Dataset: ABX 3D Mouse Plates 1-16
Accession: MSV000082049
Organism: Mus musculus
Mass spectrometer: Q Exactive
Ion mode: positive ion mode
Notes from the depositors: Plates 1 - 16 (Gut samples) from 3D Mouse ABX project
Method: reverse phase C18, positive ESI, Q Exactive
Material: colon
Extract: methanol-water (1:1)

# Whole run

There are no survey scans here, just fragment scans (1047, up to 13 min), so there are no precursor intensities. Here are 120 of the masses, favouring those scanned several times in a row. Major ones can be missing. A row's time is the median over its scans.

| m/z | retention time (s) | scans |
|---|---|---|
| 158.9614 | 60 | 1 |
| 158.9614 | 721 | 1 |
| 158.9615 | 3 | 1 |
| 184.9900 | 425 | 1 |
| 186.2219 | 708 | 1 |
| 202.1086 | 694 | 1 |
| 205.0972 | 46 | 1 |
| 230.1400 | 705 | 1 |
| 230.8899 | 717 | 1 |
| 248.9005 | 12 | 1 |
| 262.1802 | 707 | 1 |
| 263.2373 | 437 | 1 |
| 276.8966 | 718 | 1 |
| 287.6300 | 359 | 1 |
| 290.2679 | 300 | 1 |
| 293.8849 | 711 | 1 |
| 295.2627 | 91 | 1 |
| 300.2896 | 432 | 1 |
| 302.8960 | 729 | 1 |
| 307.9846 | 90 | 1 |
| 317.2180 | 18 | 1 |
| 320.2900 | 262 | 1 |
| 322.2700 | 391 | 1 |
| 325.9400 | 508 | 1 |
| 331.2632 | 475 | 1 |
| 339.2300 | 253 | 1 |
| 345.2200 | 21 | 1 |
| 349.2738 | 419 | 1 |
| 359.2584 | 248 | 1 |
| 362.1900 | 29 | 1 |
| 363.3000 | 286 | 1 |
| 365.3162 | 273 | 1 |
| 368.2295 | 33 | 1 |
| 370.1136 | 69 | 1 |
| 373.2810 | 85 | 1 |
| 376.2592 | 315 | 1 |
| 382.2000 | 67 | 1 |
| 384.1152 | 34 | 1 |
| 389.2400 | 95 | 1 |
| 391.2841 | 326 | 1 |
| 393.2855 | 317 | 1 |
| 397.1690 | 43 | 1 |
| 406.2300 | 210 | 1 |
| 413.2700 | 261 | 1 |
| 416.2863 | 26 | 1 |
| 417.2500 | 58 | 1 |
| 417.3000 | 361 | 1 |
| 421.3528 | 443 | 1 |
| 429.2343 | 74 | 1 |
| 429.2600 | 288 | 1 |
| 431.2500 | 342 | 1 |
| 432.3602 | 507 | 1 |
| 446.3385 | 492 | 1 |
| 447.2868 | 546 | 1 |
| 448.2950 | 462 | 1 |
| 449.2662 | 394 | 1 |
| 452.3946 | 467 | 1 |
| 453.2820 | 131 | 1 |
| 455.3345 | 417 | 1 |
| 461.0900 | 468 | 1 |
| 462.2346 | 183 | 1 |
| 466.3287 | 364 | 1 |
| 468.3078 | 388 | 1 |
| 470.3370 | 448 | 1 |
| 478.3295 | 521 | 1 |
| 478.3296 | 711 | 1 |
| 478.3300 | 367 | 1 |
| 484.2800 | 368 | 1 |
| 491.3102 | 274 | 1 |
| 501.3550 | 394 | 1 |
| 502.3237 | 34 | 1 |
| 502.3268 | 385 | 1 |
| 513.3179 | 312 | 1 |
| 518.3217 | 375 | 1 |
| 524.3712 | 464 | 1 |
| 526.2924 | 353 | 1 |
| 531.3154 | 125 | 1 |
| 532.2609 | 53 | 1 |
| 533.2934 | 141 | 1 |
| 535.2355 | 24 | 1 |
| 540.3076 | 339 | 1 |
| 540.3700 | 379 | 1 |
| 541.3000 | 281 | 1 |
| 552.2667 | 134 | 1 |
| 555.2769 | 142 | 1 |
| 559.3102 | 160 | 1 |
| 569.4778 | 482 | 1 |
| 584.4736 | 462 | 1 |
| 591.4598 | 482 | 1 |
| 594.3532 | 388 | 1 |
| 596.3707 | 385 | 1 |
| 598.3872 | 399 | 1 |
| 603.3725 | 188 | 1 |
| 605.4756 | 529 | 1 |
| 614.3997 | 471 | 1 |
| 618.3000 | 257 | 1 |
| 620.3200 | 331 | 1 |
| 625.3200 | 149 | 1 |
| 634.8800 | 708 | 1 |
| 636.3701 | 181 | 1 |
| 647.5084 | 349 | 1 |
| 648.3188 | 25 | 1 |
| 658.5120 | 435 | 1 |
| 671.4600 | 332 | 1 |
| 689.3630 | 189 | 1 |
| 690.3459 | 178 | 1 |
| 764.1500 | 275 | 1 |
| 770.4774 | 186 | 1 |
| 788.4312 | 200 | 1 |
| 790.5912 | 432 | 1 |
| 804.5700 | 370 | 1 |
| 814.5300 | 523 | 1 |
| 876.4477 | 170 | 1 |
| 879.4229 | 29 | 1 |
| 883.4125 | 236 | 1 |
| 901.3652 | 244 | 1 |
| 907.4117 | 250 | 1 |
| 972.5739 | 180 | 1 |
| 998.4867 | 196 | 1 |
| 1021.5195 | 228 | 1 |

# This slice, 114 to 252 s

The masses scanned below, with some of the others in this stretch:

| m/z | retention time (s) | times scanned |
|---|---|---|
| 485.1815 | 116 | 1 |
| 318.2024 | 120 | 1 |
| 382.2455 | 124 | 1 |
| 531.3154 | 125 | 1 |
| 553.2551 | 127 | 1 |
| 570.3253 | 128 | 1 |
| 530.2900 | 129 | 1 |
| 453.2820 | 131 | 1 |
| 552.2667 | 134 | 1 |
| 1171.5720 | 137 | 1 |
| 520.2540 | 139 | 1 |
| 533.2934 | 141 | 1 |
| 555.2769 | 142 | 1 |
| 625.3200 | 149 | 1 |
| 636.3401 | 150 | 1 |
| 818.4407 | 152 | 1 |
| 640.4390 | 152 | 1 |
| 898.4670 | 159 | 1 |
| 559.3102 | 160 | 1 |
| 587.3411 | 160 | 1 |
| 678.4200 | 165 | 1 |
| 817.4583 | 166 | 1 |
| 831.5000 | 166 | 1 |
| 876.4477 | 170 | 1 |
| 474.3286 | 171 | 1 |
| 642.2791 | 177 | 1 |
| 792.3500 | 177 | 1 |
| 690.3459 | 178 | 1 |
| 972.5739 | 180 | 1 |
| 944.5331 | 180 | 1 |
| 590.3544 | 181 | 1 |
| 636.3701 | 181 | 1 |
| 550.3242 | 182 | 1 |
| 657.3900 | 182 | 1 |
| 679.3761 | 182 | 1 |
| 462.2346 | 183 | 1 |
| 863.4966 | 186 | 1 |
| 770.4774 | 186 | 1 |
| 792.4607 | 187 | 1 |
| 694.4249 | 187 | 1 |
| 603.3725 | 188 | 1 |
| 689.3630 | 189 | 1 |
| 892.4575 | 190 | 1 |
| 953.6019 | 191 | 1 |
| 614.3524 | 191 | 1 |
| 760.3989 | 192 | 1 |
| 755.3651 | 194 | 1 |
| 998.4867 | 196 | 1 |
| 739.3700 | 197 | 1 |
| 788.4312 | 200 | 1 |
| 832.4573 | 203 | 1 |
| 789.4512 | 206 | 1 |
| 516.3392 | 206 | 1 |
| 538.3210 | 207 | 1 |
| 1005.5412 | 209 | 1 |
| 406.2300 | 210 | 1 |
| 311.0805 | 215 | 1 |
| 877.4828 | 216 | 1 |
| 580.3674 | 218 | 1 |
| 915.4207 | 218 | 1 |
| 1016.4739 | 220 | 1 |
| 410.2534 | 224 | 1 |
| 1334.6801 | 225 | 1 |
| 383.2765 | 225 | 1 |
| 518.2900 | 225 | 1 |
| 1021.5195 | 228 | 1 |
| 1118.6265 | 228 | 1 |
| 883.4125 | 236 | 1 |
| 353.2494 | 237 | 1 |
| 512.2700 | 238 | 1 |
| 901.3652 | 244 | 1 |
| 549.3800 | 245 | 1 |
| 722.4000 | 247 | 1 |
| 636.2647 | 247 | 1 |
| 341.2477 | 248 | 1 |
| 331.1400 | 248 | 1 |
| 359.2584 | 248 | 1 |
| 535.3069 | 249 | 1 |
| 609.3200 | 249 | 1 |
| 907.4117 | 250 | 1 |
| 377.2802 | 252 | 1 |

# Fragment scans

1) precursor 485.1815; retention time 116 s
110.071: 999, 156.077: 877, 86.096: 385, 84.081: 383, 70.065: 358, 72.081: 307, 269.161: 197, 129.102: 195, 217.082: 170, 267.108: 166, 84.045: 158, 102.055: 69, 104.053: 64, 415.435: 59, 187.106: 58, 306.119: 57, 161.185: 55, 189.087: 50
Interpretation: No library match. Formula candidates: C27H25N4O5+ 0.12. By mass alone: 156.077 C6H10N3O2+, 129.102 C6H13N2O+, 110.071 C5H8N3+, 102.055 C4H8NO2+, 86.096 C5H12N+, 84.081 C5H10N+, 84.045 C4H6NO+, 72.081 C4H10N+, 70.065 C4H8N+.

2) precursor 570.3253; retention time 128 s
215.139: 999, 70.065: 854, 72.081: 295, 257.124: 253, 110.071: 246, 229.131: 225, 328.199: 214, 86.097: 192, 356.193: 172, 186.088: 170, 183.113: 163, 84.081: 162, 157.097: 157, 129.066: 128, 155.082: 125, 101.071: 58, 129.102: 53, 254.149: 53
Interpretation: Tentative composition C25H44N7O8+.
Peak assignments: 356.193: C15H26N5O5+; 328.199: C14H26N5O4+; 229.131: C9H17N4O3+; 215.139: C10H19N2O3+; 186.088: C7H12N3O3+; 183.113: C9H15N2O2+; 157.097: C7H13N2O2+; 155.082: C7H11N2O2+; 129.102: C6H13N2O+; 129.066: C5H9N2O2+; 110.071: C5H8N3+; 101.071: C4H9N2O+; 86.097: C5H12N+; 84.081: C5H10N+; 72.081: C4H10N+; 70.065: C4H8N+

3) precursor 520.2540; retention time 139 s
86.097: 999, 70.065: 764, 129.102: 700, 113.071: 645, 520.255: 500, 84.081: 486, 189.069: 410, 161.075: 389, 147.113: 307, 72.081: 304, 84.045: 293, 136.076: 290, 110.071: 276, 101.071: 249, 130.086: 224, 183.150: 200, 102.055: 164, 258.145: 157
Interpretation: Ion C20H38N7O7S+, likely [M+H]+ of C20H37N7O7S; structure open. A better scan would help confirm this.
Structure candidates for C20H37N7O7S [M+H]+, most likely first: CSCCC(NC(=O)CN)C(=O)NCC(=O)NC(CCC(N)=O)C(=O)NC(CCCCN)C(=O)O (in silico): 0.19; none of these: 0.81
Peak assignments: 520.255: C20H38N7O7S+ precursor; 258.145: C11H20N3O4+; 183.150: C10H19N2O+; 161.075: C6H13N2OS+; 147.113: C6H15N2O2+; 136.076: C8H10NO+; 130.086: C6H12NO2+; 129.102: C6H13N2O+; 113.071: C5H9N2O+; 110.071: C5H8N3+; 102.055: C4H8NO2+; 101.071: C4H9N2O+; 86.097: C5H12N+; 84.081: C5H10N+; 84.045: C4H6NO+; 72.081: C4H10N+; 70.065: C4H8N+

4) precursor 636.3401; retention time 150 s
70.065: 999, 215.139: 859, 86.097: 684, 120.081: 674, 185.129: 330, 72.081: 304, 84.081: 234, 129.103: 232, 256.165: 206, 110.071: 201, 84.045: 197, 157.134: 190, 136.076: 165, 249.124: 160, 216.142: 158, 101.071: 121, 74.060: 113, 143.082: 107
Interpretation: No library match. Formula: undetermined. By mass alone: 157.134 C8H17N2O+, 143.082 C6H11N2O2+, 136.076 C8H10NO+, 129.103 C6H13N2O+, 120.081 C8H10N+, 110.071 C5H8N3+, 101.071 C4H9N2O+, 86.097 C5H12N+, 84.081 C5H10N+, 84.045 C4H6NO+, 74.060 C3H8NO+, 72.081 C4H10N+, 70.065 C4H8N+.

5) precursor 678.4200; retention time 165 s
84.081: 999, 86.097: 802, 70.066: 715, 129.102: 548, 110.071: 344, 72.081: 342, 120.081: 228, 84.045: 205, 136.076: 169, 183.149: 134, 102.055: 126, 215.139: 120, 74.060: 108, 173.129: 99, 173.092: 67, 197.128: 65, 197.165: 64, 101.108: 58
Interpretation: Tentative composition C33H56N7O8+.
Peak assignments: 215.139: C10H19N2O3+; 197.165: C11H21N2O+; 197.128: C10H17N2O2+; 183.149: C10H19N2O+; 173.129: C8H17N2O2+; 173.092: C7H13N2O3+; 136.076: C8H10NO+; 129.102: C6H13N2O+; 120.081: C8H10N+; 110.071: C5H8N3+; 102.055: C4H8NO2+; 101.108: C5H13N2+; 86.097: C5H12N+; 84.081: C5H10N+; 84.045: C4H6NO+; 74.060: C3H8NO+; 72.081: C4H10N+; 70.066: C4H8N+

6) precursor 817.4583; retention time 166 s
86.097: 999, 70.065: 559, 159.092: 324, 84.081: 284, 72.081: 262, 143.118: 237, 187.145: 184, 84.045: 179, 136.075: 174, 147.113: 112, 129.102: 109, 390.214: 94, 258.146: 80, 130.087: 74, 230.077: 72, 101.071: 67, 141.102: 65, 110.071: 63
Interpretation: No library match. Formula: undetermined. By mass alone: 159.092 C10H11N2+, 147.113 C6H15N2O2+, 143.118 C7H15N2O+, 141.102 C7H13N2O+, 130.087 C6H12NO2+, 129.102 C6H13N2O+, 110.071 C5H8N3+, 101.071 C4H9N2O+, 86.097 C5H12N+, 84.081 C5H10N+, 84.045 C4H6NO+, 72.081 C4H10N+, 70.065 C4H8N+.

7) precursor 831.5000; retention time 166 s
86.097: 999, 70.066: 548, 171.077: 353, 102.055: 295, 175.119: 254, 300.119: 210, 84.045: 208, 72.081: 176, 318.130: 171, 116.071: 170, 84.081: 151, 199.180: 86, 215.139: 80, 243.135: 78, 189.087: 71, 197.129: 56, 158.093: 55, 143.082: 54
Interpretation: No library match. Formula: undetermined. By mass alone: 171.077 C7H11N2O3+, 143.082 C6H11N2O2+, 116.071 C5H10NO2+, 102.055 C4H8NO2+, 86.097 C5H12N+, 84.081 C5H10N+, 84.045 C4H6NO+, 72.081 C4H10N+, 70.066 C4H8N+.

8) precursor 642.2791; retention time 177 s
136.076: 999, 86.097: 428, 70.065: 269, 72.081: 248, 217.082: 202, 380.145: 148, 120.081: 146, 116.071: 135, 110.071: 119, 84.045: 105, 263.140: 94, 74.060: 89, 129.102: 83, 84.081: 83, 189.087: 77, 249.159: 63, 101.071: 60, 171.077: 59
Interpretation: Ion C28H44N5O10S+, likely [M+H]+ of C28H43N5O10S; structure open.
Peak assignments: 263.140: C14H19N2O3+; 249.159: C14H21N2O2+; 217.082: C8H13N2O5+; 189.087: C7H13N2O4+; 171.077: C7H11N2O3+; 136.076: C8H10NO+; 129.102: C6H13N2O+; 120.081: C8H10N+; 116.071: C5H10NO2+; 110.071: C5H8N3+; 101.071: C4H9N2O+; 86.097: C5H12N+; 84.081: C5H10N+; 84.045: C4H6NO+; 74.060: C3H8NO+; 72.081: C4H10N+; 70.065: C4H8N+

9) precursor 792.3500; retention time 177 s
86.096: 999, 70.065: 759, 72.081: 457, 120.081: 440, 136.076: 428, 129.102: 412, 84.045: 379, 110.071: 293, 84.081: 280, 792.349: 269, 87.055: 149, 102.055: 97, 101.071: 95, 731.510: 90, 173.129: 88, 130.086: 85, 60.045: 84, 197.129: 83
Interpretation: Ion C37H51N7NaO11+, likely [M+Na]+ of C37H51N7O11; structure open. Another ion of the same compound would help confirm this.
Peak assignments: 792.349: C37H51N7NaO11+ precursor; 197.129: C10H17N2O2+; 173.129: C8H17N2O2+; 136.076: C8H10NO+; 130.086: C6H12NO2+; 129.102: C6H13N2O+; 120.081: C8H10N+; 110.071: C5H8N3+; 102.055: C4H8NO2+; 101.071: C4H9N2O+; 87.055: C3H7N2O+; 86.096: C5H12N+; 84.081: C5H10N+; 84.045: C4H6NO+; 72.081: C4H10N+; 70.065: C4H8N+; 60.045: C2H6NO+

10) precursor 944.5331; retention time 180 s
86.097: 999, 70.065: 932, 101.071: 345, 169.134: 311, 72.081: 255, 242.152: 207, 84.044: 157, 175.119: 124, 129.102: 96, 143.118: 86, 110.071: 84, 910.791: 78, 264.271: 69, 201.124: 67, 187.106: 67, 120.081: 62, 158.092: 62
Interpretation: Tentative composition C43H70N13O11+.
Peak assignments: 201.124: C9H17N2O3+; 175.119: C6H15N4O2+; 169.134: C9H17N2O+; 158.092: C6H12N3O2+; 143.118: C7H15N2O+; 129.102: C6H13N2O+; 120.081: C8H10N+; 110.071: C5H8N3+; 101.071: C4H9N2O+; 86.097: C5H12N+; 84.044: C4H6NO+; 72.081: C4H10N+; 70.065: C4H8N+

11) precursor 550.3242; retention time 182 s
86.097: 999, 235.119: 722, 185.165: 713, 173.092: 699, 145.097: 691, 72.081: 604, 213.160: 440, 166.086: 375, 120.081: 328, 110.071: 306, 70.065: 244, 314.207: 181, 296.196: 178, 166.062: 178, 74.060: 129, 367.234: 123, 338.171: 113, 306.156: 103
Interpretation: Ion C27H44N5O7+, likely [M+H]+ of C27H43N5O7; structure open.
Peak assignments: 367.234: C18H31N4O4+; 338.171: C16H24N3O5+; 314.207: C15H28N3O4+; 296.196: C15H26N3O3+; 235.119: C11H15N4O2+; 213.160: C11H21N2O2+; 185.165: C10H21N2O+; 173.092: C7H13N2O3+; 166.086: C9H12NO2+; 166.062: C7H8N3O2+; 145.097: C6H13N2O2+; 120.081: C8H10N+; 110.071: C5H8N3+; 86.097: C5H12N+; 74.060: C3H8NO+; 72.081: C4H10N+; 70.065: C4H8N+

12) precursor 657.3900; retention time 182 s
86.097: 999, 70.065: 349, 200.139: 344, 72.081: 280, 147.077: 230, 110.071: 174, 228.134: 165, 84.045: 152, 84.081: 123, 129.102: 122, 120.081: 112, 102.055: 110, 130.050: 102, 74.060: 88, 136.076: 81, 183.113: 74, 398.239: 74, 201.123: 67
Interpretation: Tentative composition C29H53N8O9+.
Peak assignments: 228.134: C10H18N3O3+; 201.123: C9H17N2O3+; 200.139: C9H18N3O2+; 183.113: C9H15N2O2+; 147.077: C5H11N2O3+; 136.076: C8H10NO+; 130.050: C5H8NO3+; 129.102: C6H13N2O+; 120.081: C8H10N+; 110.071: C5H8N3+; 102.055: C4H8NO2+; 86.097: C5H12N+; 84.081: C5H10N+; 84.045: C4H6NO+; 74.060: C3H8NO+; 72.081: C4H10N+; 70.065: C4H8N+

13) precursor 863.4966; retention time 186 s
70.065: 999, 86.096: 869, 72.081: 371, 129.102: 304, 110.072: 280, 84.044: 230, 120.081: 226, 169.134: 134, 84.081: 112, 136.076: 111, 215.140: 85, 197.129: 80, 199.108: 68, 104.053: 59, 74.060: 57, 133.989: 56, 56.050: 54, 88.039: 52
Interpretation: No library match. Formula: undetermined. By mass alone: 169.134 C9H17N2O+, 136.076 C8H10NO+, 129.102 C6H13N2O+, 120.081 C8H10N+, 110.072 C5H8N3+, 88.039 C3H6NO2+, 86.096 C5H12N+, 84.081 C5H10N+, 84.044 C4H6NO+, 74.060 C3H8NO+, 72.081 C4H10N+, 70.065 C4H8N+, 56.050 C3H6N+.

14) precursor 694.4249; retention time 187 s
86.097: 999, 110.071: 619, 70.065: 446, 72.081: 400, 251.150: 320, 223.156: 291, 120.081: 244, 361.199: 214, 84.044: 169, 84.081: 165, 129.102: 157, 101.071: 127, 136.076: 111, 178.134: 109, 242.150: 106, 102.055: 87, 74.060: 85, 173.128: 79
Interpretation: Ion C32H56N9O8+, likely [M+H]+ of C32H55N9O8; structure open. A better scan would help confirm this.
Peak assignments: 361.199: C17H25N6O3+; 242.150: C11H20N3O3+; 223.156: C11H19N4O+; 178.134: C10H16N3+; 173.128: C8H17N2O2+; 136.076: C8H10NO+; 129.102: C6H13N2O+; 120.081: C8H10N+; 110.071: C5H8N3+; 102.055: C4H8NO2+; 101.071: C4H9N2O+; 86.097: C5H12N+; 84.081: C5H10N+; 84.044: C4H6NO+; 74.060: C3H8NO+; 72.081: C4H10N+; 70.065: C4H8N+

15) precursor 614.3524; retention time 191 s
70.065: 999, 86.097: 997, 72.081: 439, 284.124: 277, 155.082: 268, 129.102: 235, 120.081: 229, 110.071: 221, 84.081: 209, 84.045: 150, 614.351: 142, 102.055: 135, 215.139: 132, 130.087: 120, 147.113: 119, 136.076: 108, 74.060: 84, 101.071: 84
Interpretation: Tentative composition C27H48N7O9+.
Peak assignments: 614.351: C27H48N7O9+ precursor; 284.124: C12H18N3O5+; 215.139: C10H19N2O3+; 155.082: C7H11N2O2+; 147.113: C6H15N2O2+; 136.076: C8H10NO+; 130.087: C6H12NO2+; 129.102: C6H13N2O+; 120.081: C8H10N+; 110.071: C5H8N3+; 102.055: C4H8NO2+; 101.071: C4H9N2O+; 86.097: C5H12N+; 84.081: C5H10N+; 84.045: C4H6NO+; 74.060: C3H8NO+; 72.081: C4H10N+; 70.065: C4H8N+

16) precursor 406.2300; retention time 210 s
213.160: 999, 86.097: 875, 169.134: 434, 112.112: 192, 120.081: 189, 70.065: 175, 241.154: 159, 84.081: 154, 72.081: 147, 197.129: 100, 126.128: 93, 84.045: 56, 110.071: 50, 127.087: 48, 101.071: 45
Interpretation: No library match. Formula candidates: C16H32N5O7+ 0.19. By mass alone: 169.134 C9H17N2O+, 126.128 C8H16N+, 120.081 C8H10N+, 112.112 C7H14N+, 86.097 C5H12N+, 84.081 C5H10N+, 84.045 C4H6NO+, 72.081 C4H10N+, 70.065 C4H8N+.

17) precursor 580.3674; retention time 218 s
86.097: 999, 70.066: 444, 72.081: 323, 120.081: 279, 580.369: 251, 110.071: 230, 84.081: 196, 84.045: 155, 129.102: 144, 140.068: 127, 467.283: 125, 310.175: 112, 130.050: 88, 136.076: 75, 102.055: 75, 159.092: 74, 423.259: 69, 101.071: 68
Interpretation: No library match. Formula: undetermined. By mass alone: 159.092 C10H11N2+, 136.076 C8H10NO+, 130.050 C5H8NO3+, 129.102 C6H13N2O+, 120.081 C8H10N+, 110.071 C5H8N3+, 102.055 C4H8NO2+, 101.071 C4H9N2O+, 86.097 C5H12N+, 84.081 C5H10N+, 84.045 C4H6NO+, 72.081 C4H10N+, 70.066 C4H8N+.

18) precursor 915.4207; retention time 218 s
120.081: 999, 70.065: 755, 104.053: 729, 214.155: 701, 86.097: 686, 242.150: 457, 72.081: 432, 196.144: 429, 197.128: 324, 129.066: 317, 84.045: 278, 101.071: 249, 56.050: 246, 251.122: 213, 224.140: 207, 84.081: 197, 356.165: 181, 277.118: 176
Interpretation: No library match. Formula: undetermined. By mass alone: 129.066 C5H9N2O2+, 120.081 C8H10N+, 101.071 C4H9N2O+, 86.097 C5H12N+, 84.081 C5H10N+, 84.045 C4H6NO+, 72.081 C4H10N+, 70.065 C4H8N+, 56.050 C3H6N+.

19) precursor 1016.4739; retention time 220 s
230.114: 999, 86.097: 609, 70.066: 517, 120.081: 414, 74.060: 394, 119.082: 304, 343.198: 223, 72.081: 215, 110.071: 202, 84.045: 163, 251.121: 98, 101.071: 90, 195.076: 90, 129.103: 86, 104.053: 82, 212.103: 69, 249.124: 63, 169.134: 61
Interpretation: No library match. Formula: undetermined. By mass alone: 169.134 C9H17N2O+, 129.103 C6H13N2O+, 120.081 C8H10N+, 119.082 C4H11N2O2+, 110.071 C5H8N3+, 101.071 C4H9N2O+, 86.097 C5H12N+, 84.045 C4H6NO+, 74.060 C3H8NO+, 72.081 C4H10N+, 70.066 C4H8N+.

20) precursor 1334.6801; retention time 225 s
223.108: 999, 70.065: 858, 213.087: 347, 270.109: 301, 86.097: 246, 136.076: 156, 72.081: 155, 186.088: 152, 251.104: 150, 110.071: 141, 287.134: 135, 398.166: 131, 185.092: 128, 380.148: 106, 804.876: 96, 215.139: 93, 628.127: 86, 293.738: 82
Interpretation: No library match. Formula: undetermined. By mass alone: 136.076 C8H10NO+, 110.071 C5H8N3+, 86.097 C5H12N+, 72.081 C4H10N+, 70.065 C4H8N+.

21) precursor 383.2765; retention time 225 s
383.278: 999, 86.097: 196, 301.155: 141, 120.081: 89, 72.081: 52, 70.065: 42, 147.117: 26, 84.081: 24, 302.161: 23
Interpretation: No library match. Formula: undetermined. By mass alone: 147.117 C11H15+, 120.081 C8H10N+, 86.097 C5H12N+, 84.081 C5H10N+, 72.081 C4H10N+, 70.065 C4H8N+.

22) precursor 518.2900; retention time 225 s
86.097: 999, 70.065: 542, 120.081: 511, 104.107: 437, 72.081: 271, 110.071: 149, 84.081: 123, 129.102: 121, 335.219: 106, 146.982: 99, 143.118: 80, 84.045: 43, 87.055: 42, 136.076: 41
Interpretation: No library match. Formula: undetermined. By mass alone: 143.118 C7H15N2O+, 129.102 C6H13N2O+, 120.081 C8H10N+, 110.071 C5H8N3+, 104.107 C5H14NO+, 86.097 C5H12N+, 84.081 C5H10N+, 72.081 C4H10N+, 70.065 C4H8N+.

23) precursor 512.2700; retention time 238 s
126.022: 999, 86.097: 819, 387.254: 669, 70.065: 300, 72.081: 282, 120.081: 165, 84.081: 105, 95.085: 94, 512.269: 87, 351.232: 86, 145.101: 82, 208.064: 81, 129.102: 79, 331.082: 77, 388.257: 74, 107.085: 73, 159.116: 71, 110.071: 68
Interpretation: Ion C26H42NO7S+, likely [M+H]+ of C26H41NO7S; structure open.
Peak assignments: 512.269: C26H42NO7S+ precursor; 387.254: C24H35O4+; 351.232: C24H31O2+; 208.064: C7H14NO4S+; 159.116: C12H15+; 145.101: C11H13+; 126.022: C2H8NO3S+; 120.081: C8H10N+; 107.085: C8H11+; 95.085: C7H11+; 86.097: C5H12N+; 84.081: C5H10N+; 72.081: C4H10N+; 70.065: C4H8N+

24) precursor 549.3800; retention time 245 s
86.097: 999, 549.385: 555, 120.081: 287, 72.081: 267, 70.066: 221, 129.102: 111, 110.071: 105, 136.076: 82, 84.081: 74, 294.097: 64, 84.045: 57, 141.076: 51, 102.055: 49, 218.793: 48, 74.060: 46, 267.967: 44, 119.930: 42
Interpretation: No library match. Formula candidates: C33H49N4O3+ 0.19. By mass alone: 136.076 C8H10NO+, 129.102 C6H13N2O+, 120.081 C8H10N+, 110.071 C5H8N3+, 86.097 C5H12N+, 84.081 C5H10N+, 84.045 C4H6NO+, 72.081 C4H10N+, 70.066 C4H8N+.

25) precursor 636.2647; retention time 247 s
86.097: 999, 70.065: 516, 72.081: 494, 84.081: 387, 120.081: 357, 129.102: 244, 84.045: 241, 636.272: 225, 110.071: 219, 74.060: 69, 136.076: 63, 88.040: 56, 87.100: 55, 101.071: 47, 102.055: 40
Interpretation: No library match. Formula: undetermined. By mass alone: 136.076 C8H10NO+, 129.102 C6H13N2O+, 120.081 C8H10N+, 110.071 C5H8N3+, 88.040 C3H6NO2+, 86.097 C5H12N+, 84.081 C5H10N+, 84.045 C4H6NO+, 74.060 C3H8NO+, 72.081 C4H10N+, 70.065 C4H8N+.

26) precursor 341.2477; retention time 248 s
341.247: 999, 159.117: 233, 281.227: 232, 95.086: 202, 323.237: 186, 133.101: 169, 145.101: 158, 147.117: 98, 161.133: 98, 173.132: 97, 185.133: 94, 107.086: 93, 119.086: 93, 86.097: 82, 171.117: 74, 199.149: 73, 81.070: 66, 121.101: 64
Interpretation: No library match. Formula: undetermined. Neutral losses: H2O to 323.237, C2H4O2 to 281.227. By mass alone: 173.132 C13H17+, 171.117 C13H15+, 161.133 C12H17+, 159.117 C12H15+, 147.117 C11H15+, 145.101 C11H13+, 133.101 C10H13+, 121.101 C9H13+, 119.086 C9H11+, 107.086 C8H11+, 95.086 C7H11+, 86.097 C5H12N+, 81.070 C6H9+.

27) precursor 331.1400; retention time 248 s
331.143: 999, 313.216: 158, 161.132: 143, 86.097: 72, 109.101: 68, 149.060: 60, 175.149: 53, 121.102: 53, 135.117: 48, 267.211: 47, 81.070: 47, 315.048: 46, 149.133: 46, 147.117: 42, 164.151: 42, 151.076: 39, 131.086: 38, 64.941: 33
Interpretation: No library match. Formula: undetermined. Neutral losses: C6H12O6 to 151.076. By mass alone: 161.132 C12H17+, 151.076 C9H11O2+, 147.117 C11H15+, 135.117 C10H15+, 131.086 C10H11+, 121.102 C9H13+, 109.101 C8H13+, 86.097 C5H12N+, 81.070 C6H9+.

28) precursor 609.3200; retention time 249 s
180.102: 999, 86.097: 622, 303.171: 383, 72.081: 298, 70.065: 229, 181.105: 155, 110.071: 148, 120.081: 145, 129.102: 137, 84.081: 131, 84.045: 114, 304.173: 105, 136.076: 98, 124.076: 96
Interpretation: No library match. Formula: undetermined. By mass alone: 136.076 C8H10NO+, 129.102 C6H13N2O+, 124.076 C7H10NO+, 120.081 C8H10N+, 110.071 C5H8N3+, 86.097 C5H12N+, 84.081 C5H10N+, 84.045 C4H6NO+, 72.081 C4H10N+, 70.065 C4H8N+.

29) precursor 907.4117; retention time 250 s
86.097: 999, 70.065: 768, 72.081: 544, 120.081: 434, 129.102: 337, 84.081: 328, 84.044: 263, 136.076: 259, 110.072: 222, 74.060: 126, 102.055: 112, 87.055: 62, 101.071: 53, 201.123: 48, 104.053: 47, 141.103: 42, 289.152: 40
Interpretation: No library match. Formula: undetermined. By mass alone: 136.076 C8H10NO+, 129.102 C6H13N2O+, 120.081 C8H10N+, 110.072 C5H8N3+, 102.055 C4H8NO2+, 101.071 C4H9N2O+, 87.055 C3H7N2O+, 86.097 C5H12N+, 84.081 C5H10N+, 84.044 C4H6NO+, 74.060 C3H8NO+, 72.081 C4H10N+, 70.065 C4H8N+.

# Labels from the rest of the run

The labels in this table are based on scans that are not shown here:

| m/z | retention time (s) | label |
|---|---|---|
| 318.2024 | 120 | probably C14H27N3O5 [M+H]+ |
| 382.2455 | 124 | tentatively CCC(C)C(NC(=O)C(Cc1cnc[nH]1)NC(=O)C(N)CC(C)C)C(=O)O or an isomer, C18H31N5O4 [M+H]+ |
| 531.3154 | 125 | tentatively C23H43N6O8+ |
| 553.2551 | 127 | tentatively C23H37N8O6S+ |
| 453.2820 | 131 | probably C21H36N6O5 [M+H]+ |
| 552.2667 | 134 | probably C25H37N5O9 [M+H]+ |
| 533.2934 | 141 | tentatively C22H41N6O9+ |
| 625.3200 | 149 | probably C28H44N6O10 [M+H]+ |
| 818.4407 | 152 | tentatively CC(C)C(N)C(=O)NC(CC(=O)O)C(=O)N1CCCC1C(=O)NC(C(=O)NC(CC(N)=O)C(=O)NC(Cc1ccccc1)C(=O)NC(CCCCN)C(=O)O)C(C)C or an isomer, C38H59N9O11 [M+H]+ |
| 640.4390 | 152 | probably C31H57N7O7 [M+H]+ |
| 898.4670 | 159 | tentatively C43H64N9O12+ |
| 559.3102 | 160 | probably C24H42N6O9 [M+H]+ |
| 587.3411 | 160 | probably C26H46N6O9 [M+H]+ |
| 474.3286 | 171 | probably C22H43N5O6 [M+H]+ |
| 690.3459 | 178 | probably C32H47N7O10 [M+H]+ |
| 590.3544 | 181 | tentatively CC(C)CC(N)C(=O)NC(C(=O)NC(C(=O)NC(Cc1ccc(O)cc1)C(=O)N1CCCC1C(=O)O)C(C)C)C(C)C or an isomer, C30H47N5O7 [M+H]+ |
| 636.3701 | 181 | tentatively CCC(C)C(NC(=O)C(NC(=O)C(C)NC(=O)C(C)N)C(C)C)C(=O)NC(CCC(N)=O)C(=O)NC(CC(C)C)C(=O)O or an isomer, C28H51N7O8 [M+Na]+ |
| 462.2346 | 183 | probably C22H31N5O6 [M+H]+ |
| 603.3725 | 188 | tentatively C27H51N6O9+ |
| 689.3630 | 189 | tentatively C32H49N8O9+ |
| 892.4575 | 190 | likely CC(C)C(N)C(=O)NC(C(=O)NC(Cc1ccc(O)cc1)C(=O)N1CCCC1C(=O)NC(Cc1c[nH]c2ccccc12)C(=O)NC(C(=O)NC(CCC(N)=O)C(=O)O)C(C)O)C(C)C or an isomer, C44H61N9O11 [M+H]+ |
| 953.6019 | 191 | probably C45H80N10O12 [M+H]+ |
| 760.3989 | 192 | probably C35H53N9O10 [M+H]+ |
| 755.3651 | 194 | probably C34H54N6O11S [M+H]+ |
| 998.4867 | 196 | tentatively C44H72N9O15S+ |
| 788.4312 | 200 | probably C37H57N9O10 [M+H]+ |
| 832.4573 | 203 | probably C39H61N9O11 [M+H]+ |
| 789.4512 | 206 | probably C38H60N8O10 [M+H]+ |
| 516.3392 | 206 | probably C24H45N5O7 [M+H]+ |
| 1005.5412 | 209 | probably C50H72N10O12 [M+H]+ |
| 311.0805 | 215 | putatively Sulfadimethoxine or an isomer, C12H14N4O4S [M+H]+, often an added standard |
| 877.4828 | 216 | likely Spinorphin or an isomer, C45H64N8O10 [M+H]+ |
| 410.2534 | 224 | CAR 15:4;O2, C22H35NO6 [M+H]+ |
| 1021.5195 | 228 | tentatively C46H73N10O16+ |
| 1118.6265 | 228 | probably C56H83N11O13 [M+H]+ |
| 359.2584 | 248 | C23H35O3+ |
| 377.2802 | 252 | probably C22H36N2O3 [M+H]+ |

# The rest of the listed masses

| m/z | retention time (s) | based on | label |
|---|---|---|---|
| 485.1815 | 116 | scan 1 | unknown |
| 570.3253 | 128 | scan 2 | tentatively C25H44N7O8+ |
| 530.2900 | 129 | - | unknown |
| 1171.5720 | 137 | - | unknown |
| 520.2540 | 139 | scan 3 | probably C20H37N7O7S [M+H]+ |
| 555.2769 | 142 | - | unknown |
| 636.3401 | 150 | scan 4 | unknown |
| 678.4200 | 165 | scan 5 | tentatively C33H56N7O8+ |
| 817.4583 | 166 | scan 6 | unknown |
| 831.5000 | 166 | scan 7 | unknown |
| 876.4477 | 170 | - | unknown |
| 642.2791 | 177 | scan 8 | probably C28H43N5O10S [M+H]+ |
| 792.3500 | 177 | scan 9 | probably C37H51N7O11 [M+Na]+ |
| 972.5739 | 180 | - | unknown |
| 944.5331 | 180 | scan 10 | tentatively C43H70N13O11+ |
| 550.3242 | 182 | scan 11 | probably C27H43N5O7 [M+H]+ |
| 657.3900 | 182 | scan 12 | tentatively C29H53N8O9+ |
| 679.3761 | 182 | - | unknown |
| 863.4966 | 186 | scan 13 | unknown |
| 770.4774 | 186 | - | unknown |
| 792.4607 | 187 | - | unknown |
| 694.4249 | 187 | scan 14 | probably C32H55N9O8 [M+H]+ |
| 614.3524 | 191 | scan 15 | tentatively C27H48N7O9+ |
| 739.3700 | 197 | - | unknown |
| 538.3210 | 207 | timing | probably [M+Na]+ of the molecule that gives 516.3392 (C24H45N5O7) |
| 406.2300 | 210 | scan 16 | unknown |
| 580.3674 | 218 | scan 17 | unknown |
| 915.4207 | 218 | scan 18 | unknown |
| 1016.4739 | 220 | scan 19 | unknown |
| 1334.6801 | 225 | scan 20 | unknown |
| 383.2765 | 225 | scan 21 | unknown |
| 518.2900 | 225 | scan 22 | unknown |
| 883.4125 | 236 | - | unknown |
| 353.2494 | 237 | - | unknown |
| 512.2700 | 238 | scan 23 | probably C26H41NO7S [M+H]+ |
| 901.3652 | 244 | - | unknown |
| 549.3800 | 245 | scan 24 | unknown |
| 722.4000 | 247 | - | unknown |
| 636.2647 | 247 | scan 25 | unknown |
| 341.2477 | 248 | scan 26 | unknown |
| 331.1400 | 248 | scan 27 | unknown |
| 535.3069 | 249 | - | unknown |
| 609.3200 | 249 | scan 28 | unknown |
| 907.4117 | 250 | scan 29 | unknown |

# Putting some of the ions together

- At 206 s, 2 masses probably come from one molecule, C24H45N5O7: 516.3392 [M+H]+ and 538.3210 [M+Na]+.